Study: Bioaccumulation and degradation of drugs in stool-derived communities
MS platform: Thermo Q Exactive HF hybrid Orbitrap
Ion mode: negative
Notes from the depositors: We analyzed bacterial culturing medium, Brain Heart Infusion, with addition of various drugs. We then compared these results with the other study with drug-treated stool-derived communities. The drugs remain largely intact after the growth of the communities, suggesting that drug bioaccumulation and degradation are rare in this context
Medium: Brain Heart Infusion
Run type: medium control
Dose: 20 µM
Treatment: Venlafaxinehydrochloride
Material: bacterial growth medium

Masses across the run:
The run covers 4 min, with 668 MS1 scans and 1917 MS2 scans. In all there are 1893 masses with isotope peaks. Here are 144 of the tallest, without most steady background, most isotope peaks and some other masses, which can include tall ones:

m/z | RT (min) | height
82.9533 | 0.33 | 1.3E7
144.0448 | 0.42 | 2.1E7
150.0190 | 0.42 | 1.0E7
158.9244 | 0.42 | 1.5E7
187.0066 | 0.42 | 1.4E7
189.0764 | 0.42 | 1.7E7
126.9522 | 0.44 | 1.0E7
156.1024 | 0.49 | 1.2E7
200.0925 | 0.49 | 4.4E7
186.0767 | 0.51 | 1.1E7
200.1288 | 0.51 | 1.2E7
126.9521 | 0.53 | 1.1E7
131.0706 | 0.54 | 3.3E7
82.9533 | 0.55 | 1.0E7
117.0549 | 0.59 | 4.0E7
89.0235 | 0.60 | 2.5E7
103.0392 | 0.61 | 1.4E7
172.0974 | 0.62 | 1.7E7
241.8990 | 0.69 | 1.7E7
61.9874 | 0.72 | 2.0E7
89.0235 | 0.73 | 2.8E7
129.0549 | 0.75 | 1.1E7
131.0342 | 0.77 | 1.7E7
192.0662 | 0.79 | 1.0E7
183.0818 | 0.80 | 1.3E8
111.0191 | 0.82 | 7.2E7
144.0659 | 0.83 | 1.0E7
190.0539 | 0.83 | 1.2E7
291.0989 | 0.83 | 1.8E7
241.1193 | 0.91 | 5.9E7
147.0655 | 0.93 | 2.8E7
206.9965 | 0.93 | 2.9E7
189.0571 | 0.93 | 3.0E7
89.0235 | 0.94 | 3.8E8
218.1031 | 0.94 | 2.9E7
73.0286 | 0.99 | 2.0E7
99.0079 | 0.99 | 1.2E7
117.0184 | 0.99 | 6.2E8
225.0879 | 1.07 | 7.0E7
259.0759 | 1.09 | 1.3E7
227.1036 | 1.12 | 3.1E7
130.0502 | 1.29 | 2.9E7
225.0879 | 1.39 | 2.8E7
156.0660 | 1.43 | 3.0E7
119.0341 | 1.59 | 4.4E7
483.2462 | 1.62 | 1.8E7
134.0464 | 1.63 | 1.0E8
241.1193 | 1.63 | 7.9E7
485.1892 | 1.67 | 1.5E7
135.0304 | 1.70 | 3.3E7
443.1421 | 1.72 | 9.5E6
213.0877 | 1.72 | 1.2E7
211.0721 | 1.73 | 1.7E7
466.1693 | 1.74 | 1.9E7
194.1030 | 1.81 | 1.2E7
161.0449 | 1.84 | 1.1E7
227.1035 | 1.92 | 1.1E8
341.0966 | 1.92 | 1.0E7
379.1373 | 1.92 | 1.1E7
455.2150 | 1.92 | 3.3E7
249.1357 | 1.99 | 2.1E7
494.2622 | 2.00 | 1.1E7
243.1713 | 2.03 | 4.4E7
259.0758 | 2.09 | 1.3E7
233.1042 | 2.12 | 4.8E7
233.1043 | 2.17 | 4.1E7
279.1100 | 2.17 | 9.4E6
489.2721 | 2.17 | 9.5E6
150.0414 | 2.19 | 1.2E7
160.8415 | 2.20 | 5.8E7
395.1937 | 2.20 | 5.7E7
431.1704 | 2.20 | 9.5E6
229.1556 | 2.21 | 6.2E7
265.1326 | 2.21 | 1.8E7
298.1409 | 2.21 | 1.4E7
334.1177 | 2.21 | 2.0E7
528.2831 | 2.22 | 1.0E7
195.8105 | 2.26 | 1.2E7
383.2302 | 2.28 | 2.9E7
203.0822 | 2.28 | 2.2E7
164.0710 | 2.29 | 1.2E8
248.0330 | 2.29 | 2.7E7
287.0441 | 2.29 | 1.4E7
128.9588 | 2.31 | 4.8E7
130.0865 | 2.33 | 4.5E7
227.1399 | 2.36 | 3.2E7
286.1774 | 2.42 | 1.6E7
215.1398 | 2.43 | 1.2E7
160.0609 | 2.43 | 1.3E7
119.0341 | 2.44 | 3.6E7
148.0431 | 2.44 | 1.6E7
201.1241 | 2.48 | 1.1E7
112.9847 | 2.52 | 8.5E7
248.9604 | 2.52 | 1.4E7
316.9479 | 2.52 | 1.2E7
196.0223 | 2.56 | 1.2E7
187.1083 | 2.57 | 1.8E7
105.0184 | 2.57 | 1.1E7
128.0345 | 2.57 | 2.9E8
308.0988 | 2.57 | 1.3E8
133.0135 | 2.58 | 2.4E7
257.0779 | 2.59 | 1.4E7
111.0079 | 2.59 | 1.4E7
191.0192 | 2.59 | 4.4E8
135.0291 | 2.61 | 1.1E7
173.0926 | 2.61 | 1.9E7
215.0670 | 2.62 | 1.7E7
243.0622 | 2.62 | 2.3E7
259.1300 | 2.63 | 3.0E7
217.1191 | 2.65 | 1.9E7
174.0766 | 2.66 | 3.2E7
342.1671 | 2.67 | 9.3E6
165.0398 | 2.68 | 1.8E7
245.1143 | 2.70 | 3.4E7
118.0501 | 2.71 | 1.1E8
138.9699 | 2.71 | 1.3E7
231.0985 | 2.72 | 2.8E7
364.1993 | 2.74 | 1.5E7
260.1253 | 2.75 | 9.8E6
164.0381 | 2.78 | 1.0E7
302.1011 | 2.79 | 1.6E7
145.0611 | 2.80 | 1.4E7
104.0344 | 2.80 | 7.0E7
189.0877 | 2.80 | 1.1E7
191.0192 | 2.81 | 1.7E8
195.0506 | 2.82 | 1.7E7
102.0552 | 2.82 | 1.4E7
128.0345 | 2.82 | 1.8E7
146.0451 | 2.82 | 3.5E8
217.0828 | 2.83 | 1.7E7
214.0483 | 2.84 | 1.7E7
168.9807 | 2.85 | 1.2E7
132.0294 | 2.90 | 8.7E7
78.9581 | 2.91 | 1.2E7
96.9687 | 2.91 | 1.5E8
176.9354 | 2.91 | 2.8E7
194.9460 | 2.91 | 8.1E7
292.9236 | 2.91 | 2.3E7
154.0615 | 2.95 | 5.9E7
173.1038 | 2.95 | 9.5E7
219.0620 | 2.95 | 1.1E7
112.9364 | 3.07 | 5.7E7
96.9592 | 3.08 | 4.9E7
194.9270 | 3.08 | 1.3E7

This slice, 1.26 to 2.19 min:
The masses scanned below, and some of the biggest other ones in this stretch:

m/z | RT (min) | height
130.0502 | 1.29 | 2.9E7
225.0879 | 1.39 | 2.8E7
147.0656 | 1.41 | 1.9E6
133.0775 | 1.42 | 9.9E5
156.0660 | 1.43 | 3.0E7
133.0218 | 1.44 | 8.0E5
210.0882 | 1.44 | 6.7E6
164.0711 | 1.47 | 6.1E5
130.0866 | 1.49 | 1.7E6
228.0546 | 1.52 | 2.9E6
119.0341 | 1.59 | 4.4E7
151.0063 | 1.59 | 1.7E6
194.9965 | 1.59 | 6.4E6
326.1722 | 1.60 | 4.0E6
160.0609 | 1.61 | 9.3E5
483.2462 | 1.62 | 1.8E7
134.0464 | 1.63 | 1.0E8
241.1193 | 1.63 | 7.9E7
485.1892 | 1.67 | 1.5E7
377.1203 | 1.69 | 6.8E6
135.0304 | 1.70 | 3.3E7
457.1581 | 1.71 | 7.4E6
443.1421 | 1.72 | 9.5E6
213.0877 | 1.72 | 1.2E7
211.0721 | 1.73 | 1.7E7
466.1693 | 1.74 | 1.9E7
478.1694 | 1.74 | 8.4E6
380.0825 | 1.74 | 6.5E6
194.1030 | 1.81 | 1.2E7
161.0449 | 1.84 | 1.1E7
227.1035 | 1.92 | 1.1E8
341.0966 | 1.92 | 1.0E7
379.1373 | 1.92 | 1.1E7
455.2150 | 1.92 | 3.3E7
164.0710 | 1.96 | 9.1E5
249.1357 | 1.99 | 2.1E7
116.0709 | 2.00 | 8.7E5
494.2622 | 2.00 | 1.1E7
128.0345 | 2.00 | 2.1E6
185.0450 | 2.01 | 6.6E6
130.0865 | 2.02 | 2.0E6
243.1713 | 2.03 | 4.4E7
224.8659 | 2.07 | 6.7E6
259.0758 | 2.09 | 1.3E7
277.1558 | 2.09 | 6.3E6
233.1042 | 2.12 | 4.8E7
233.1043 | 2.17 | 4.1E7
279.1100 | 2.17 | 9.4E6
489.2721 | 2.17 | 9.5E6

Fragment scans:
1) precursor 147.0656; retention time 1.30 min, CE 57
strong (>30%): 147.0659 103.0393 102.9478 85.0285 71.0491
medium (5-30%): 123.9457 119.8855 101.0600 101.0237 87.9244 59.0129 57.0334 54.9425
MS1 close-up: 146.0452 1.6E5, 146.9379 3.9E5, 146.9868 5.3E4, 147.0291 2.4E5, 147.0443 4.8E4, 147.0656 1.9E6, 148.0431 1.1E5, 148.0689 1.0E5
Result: Best ion formula, uncertain: C6H11O4-.
Assigned peaks: 57.0334 C3H5O- (loss of C3H6O3); 59.0129 C2H3O2- (loss of C4H8O2); 71.0491 C4H7O- (loss of C2H4O3); 85.0285 C4H5O2- (loss of C2H6O2); 101.0237 C4H5O3- (loss of C2H6O); 101.0600 C5H9O2- (loss of CH2O2); 103.0393 C4H7O3- (loss of C2H4O); 147.0659 precursor

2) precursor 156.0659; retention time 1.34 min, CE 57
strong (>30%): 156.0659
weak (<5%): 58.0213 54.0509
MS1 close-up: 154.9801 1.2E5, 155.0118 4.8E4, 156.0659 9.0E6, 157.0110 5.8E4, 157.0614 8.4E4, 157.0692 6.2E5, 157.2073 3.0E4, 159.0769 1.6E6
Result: Best ion formula, uncertain: C7H10NO3-. A better scan would help confirm this.

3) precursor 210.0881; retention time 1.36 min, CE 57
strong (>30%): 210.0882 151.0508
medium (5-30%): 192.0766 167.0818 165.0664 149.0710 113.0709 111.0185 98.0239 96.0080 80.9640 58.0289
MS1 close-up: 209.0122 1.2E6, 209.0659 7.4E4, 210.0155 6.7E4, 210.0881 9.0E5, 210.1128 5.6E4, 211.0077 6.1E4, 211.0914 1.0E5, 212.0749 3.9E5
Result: C9H12N3O3-; most likely C9H13N3O3 as [M-H]-. No structure assigned.
Possible structures for C9H13N3O3 [M-H]- (probability): NC(=O)CC1NC(=O)C2CCCN2C1=O (in silico) 0.12; other 0.88
Assigned peaks: 58.0289 C2H4NO-; 96.0080 C4H2NO2-; 98.0239 C4H4NO2-; 111.0185 C4H3N2O2- (loss of C5H9NO); 113.0709 C5H9N2O- (loss of C4H3NO2); 149.0710 C8H9N2O- (loss of CH3NO2); 151.0508 C7H7N2O2- (loss of C2H5NO); 165.0664 C8H9N2O2- (loss of CH3NO); 167.0818 C8H11N2O2- (loss of HNCO); 192.0766 C9H10N3O2- (loss of H2O); 210.0882 precursor

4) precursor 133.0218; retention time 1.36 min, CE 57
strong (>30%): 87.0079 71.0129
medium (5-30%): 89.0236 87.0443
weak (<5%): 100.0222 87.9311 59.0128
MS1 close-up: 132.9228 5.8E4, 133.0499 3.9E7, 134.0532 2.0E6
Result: Formula: undetermined. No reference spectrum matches. The spectrum may be mixed.

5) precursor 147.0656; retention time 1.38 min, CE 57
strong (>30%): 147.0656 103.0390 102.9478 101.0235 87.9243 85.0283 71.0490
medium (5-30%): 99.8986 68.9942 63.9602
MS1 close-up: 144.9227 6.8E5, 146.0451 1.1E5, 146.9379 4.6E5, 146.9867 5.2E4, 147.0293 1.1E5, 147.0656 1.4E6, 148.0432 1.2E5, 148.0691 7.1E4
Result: Best ion formula, uncertain: C6H11O4-.
Assigned peaks: 71.0490 C4H7O- (loss of C2H4O3); 85.0283 C4H5O2- (loss of C2H6O2); 101.0235 C4H5O3- (loss of C2H6O); 103.0390 C4H7O3- (loss of C2H4O); 147.0656 precursor

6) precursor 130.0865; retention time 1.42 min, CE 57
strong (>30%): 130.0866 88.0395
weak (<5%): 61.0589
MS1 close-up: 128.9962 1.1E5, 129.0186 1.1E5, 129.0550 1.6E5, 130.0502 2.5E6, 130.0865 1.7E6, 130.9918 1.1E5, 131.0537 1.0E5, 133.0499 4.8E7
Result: C6H12NO2-; most likely C6H13NO2 as [M-H]-. No structure assigned. A better scan would help confirm this. The spectrum may be mixed.
Assigned peaks: 88.0395 C3H6NO2- (loss of C3H6); 130.0866 precursor

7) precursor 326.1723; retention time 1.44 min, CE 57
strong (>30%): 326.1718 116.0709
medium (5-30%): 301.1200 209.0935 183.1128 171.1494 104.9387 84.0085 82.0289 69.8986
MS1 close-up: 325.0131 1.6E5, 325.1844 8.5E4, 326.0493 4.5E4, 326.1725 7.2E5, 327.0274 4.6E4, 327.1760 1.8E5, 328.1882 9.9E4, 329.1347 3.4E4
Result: C15H24N3O5-; most likely C15H25N3O5 as [M-H]-. No structure assigned. A better scan would help confirm this.
Possible structures for C15H25N3O5 [M-H]- (probability): CC(C)C(NC(=O)C(NC(=O)C1CCC(=O)N1)C(C)C)C(=O)O (in silico) 0.17; other 0.83
Assigned peaks: 82.0289 C4H4NO-; 84.0085 C3H2NO2-; 116.0709 C5H10NO2-; 171.1494 C9H19N2O-; 183.1128 C9H15N2O2-; 209.0935 C10H13N2O3-; 326.1718 precursor

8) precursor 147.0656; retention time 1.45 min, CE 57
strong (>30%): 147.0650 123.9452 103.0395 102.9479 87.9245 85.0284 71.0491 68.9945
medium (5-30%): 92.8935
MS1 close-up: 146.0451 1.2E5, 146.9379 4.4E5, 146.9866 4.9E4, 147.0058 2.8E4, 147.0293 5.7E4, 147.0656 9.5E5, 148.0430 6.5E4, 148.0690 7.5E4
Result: The ion is C6H11O4-. A better scan would help confirm this.

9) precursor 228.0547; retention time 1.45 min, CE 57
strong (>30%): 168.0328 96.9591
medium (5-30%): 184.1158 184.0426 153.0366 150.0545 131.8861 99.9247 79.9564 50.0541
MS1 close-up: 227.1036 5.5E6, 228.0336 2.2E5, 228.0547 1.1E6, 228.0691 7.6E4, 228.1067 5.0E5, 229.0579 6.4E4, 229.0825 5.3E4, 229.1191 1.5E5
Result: C6H14NO6S-; most likely C4H11NO4S as [M+CH3COO]-. No structure assigned. Likely class: Organic sulfuric acids and derivatives.
Possible structures for C4H11NO4S [M+CH3COO]- (probability): [2-(dimethylamino)ethoxy]sulfonic acid, CN(C)CCOS(=O)(=O)O 0.10; (2-amino-2-methylpropyl) hydrogen sulfate, CC(C)(N)COS(=O)(=O)O 0.04; 2-(ethylamino)ethyl hydrogen sulfate, CCNCCOS(=O)(=O)O 0.03; other 0.83
Assigned peaks: 96.9591 HO4S-; 168.0328 C4H10NO4S- (loss of C2H4O2)

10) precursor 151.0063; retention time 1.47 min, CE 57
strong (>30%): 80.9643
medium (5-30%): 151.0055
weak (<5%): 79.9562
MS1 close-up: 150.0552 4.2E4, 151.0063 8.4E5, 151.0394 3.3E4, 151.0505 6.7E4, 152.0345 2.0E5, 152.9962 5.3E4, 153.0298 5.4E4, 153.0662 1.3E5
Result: Likely 3-oxobutane-1-sulfonic acid, CC(=O)CCS(=O)(=O)O (C4H8O4S, [M-H]-).
Possible structures for C4H8O4S [M-H]- (probability): 3-oxobutane-1-sulfonic acid, CC(=O)CCS(=O)(=O)O 0.71; other 0.29
Assigned peaks: 80.9643 HO3S- (loss of C4H6O); 151.0055 precursor

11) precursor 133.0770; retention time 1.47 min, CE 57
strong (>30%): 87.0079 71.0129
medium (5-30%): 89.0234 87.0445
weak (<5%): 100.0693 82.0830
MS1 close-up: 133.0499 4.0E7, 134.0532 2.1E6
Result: Formula: undetermined. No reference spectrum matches. The spectrum may be mixed.

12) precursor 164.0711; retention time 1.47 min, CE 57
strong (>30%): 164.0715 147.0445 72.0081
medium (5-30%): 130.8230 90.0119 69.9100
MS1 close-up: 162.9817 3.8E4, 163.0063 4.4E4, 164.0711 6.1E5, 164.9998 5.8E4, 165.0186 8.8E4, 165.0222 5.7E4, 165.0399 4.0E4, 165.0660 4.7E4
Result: Tentatively Phenylalanine, NC(Cc1ccccc1)C(=O)O or a related isomer (C9H11NO2, [M-H]-).
Possible structures for C9H11NO2 [M-H]- (probability): Phenylalanine, NC(Cc1ccccc1)C(=O)O 0.48; other 0.52
Assigned peaks: 72.0081 C2H2NO2- (loss of C7H8); 147.0445 C9H7O2- (loss of NH3); 164.0715 precursor

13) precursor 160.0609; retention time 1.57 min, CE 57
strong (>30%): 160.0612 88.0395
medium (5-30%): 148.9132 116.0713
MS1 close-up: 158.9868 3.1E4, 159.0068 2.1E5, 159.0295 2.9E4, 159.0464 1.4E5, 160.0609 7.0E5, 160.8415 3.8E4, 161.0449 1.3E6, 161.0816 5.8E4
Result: C6H10NO4-; most likely C6H11NO4 as [M-H]-. No structure assigned. Likely class: Carboxylic acids and derivatives.
Possible structures for C6H11NO4 [M-H]- (probability): 3-(2-carboxyethylamino)propanoic acid, O=C(O)CCNCCC(=O)O 0.37; 2-[(2-methoxyacetyl)amino]propanoic acid, COCC(=O)NC(C)C(=O)O 0.05; other 0.58
Assigned peaks: 88.0395 C3H6NO2- (loss of C3H4O2); 116.0713 C5H10NO2- (loss of CO2); 160.0612 precursor

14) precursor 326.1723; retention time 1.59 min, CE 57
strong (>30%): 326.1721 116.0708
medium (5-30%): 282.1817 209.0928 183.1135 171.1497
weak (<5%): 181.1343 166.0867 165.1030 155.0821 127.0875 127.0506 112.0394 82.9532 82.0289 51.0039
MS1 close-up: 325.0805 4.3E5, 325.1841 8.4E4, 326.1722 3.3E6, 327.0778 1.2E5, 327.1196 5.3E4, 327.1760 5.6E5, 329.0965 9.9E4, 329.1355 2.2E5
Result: The ion is C15H24N3O5-.
Assigned peaks: 82.0289 C4H4NO-; 112.0394 C5H6NO2-; 116.0708 C5H10NO2-; 127.0506 C5H7N2O2-; 127.0875 C6H11N2O-; 155.0821 C7H11N2O2-; 165.1030 C9H13N2O-; 166.0867 C9H12NO2-; 171.1497 C9H19N2O-; 181.1343 C10H17N2O-; 183.1135 C9H15N2O2-; 209.0928 C10H13N2O3-; 282.1817 C14H24N3O3- (loss of CO2); 326.1721 precursor

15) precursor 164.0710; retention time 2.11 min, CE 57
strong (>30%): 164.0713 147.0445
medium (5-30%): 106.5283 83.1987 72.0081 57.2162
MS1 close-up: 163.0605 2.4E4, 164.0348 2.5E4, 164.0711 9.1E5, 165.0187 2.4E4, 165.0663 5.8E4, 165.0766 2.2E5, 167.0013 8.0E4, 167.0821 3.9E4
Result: Phenylalanine, NC(Cc1ccccc1)C(=O)O; C9H11NO2, [M-H]-. No standard was run. Likely class: Carboxylic acids and derivatives.
Possible structures for C9H11NO2 [M-H]- (probability): Phenylalanine, NC(Cc1ccccc1)C(=O)O 0.97; other 0.03
Assigned peaks: 72.0081 C2H2NO2- (loss of C7H8); 147.0445 C9H7O2- (loss of NH3); 164.0713 precursor

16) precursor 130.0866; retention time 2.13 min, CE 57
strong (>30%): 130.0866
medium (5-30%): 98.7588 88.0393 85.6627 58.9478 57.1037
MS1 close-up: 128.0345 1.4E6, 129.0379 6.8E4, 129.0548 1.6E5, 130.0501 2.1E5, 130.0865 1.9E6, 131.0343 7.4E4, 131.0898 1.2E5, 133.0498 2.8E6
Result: The ion is C6H12NO2-. A better scan would help confirm this.

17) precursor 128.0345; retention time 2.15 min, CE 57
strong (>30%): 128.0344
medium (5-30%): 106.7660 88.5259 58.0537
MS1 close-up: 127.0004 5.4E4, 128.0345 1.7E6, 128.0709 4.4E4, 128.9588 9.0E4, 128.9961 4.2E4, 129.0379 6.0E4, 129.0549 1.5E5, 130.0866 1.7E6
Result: Best ion formula, uncertain: C5H6NO3-. A better scan would help confirm this.

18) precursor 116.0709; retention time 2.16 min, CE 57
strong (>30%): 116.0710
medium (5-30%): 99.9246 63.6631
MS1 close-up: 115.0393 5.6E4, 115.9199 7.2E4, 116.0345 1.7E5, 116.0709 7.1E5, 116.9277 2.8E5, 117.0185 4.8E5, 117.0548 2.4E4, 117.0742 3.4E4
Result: The ion is C5H10NO2-. A better scan would help confirm this.

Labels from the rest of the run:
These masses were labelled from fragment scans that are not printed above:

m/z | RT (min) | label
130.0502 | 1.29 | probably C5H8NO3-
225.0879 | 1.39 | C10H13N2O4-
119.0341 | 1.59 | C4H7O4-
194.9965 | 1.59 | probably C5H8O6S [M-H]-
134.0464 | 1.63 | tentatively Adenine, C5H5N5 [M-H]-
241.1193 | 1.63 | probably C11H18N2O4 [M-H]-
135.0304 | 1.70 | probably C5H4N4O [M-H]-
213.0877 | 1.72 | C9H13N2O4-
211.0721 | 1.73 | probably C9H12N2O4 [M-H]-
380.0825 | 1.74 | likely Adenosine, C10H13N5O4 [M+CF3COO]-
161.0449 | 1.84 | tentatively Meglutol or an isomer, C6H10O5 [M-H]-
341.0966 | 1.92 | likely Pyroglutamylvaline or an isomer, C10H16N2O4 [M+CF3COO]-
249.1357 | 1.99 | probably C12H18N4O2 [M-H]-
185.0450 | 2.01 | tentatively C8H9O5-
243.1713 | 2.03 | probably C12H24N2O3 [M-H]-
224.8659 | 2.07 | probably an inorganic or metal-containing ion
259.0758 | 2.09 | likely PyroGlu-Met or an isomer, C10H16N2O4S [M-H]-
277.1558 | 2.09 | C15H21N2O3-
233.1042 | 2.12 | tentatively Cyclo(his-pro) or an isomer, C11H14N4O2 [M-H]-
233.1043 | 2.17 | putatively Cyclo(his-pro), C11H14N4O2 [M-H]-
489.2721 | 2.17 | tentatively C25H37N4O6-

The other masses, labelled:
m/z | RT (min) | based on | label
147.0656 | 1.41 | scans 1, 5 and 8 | tentatively C6H11O4-
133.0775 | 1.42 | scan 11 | not assigned
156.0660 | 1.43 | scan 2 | tentatively C7H10NO3-
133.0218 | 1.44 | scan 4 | not assigned
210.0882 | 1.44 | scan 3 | probably C9H13N3O3 [M-H]-
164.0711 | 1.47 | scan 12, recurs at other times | tentatively Phenylalanine or an isomer, C9H11NO2 [M-H]- (perhaps background, or a peak's tail)
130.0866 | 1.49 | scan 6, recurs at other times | probably C6H13NO2 [M-H]- (the spectrum may be mixed) (perhaps background, or a peak's tail)
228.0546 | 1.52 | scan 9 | probably C4H11NO4S [M+CH3COO]-
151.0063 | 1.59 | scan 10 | likely 3-oxobutane-1-sulfonic acid, C4H8O4S [M-H]-
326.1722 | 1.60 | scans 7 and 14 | probably C15H25N3O5 [M-H]-
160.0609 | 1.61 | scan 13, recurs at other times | probably C6H11NO4 [M-H]- (perhaps background, or a peak's tail)
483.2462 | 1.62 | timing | probably [2M-H]- of the molecule that gives 241.1193 (C11H18N2O4)
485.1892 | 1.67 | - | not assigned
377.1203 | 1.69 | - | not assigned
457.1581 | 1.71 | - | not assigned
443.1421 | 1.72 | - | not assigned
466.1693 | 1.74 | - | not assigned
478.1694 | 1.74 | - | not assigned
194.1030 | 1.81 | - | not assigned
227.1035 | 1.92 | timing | probably [M-H]- of the molecule that gives 341.0966 (likely Pyroglutamylvaline or an isomer)
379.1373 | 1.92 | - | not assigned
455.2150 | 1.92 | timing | probably [2M-H]- of the molecule that gives 341.0966 (likely Pyroglutamylvaline or an isomer)
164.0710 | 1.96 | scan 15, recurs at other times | Phenylalanine, C9H11NO2 [M-H]- (perhaps background, or a peak's tail)
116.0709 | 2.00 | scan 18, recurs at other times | probably C5H10NO2- (perhaps background, or a peak's tail)
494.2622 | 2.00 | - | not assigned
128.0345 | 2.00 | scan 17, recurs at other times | tentatively C5H6NO3- (perhaps background, or a peak's tail)
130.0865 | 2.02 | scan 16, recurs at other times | probably C6H12NO2- (perhaps background, or a peak's tail)
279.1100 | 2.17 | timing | probably [M+HCOO]- of the molecule that gives 233.1043 (putatively Cyclo(his-pro))

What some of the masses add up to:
- At 1.63 min, 2 masses probably come from one molecule, C11H18N2O4: 241.1193 [M-H]- and 483.2462 [2M-H]-.
- At 1.92 min, 3 masses probably come from one molecule, likely Pyroglutamylvaline or an isomer (C10H16N2O4): 341.0966 [M+CF3COO]-, 227.1035 [M-H]- and 455.2150 [2M-H]-.
- At 2.17 min, 2 masses probably come from one molecule, putatively Cyclo(his-pro) (C11H14N4O2): 233.1043 [M-H]- and 279.1100 [M+HCOO]-.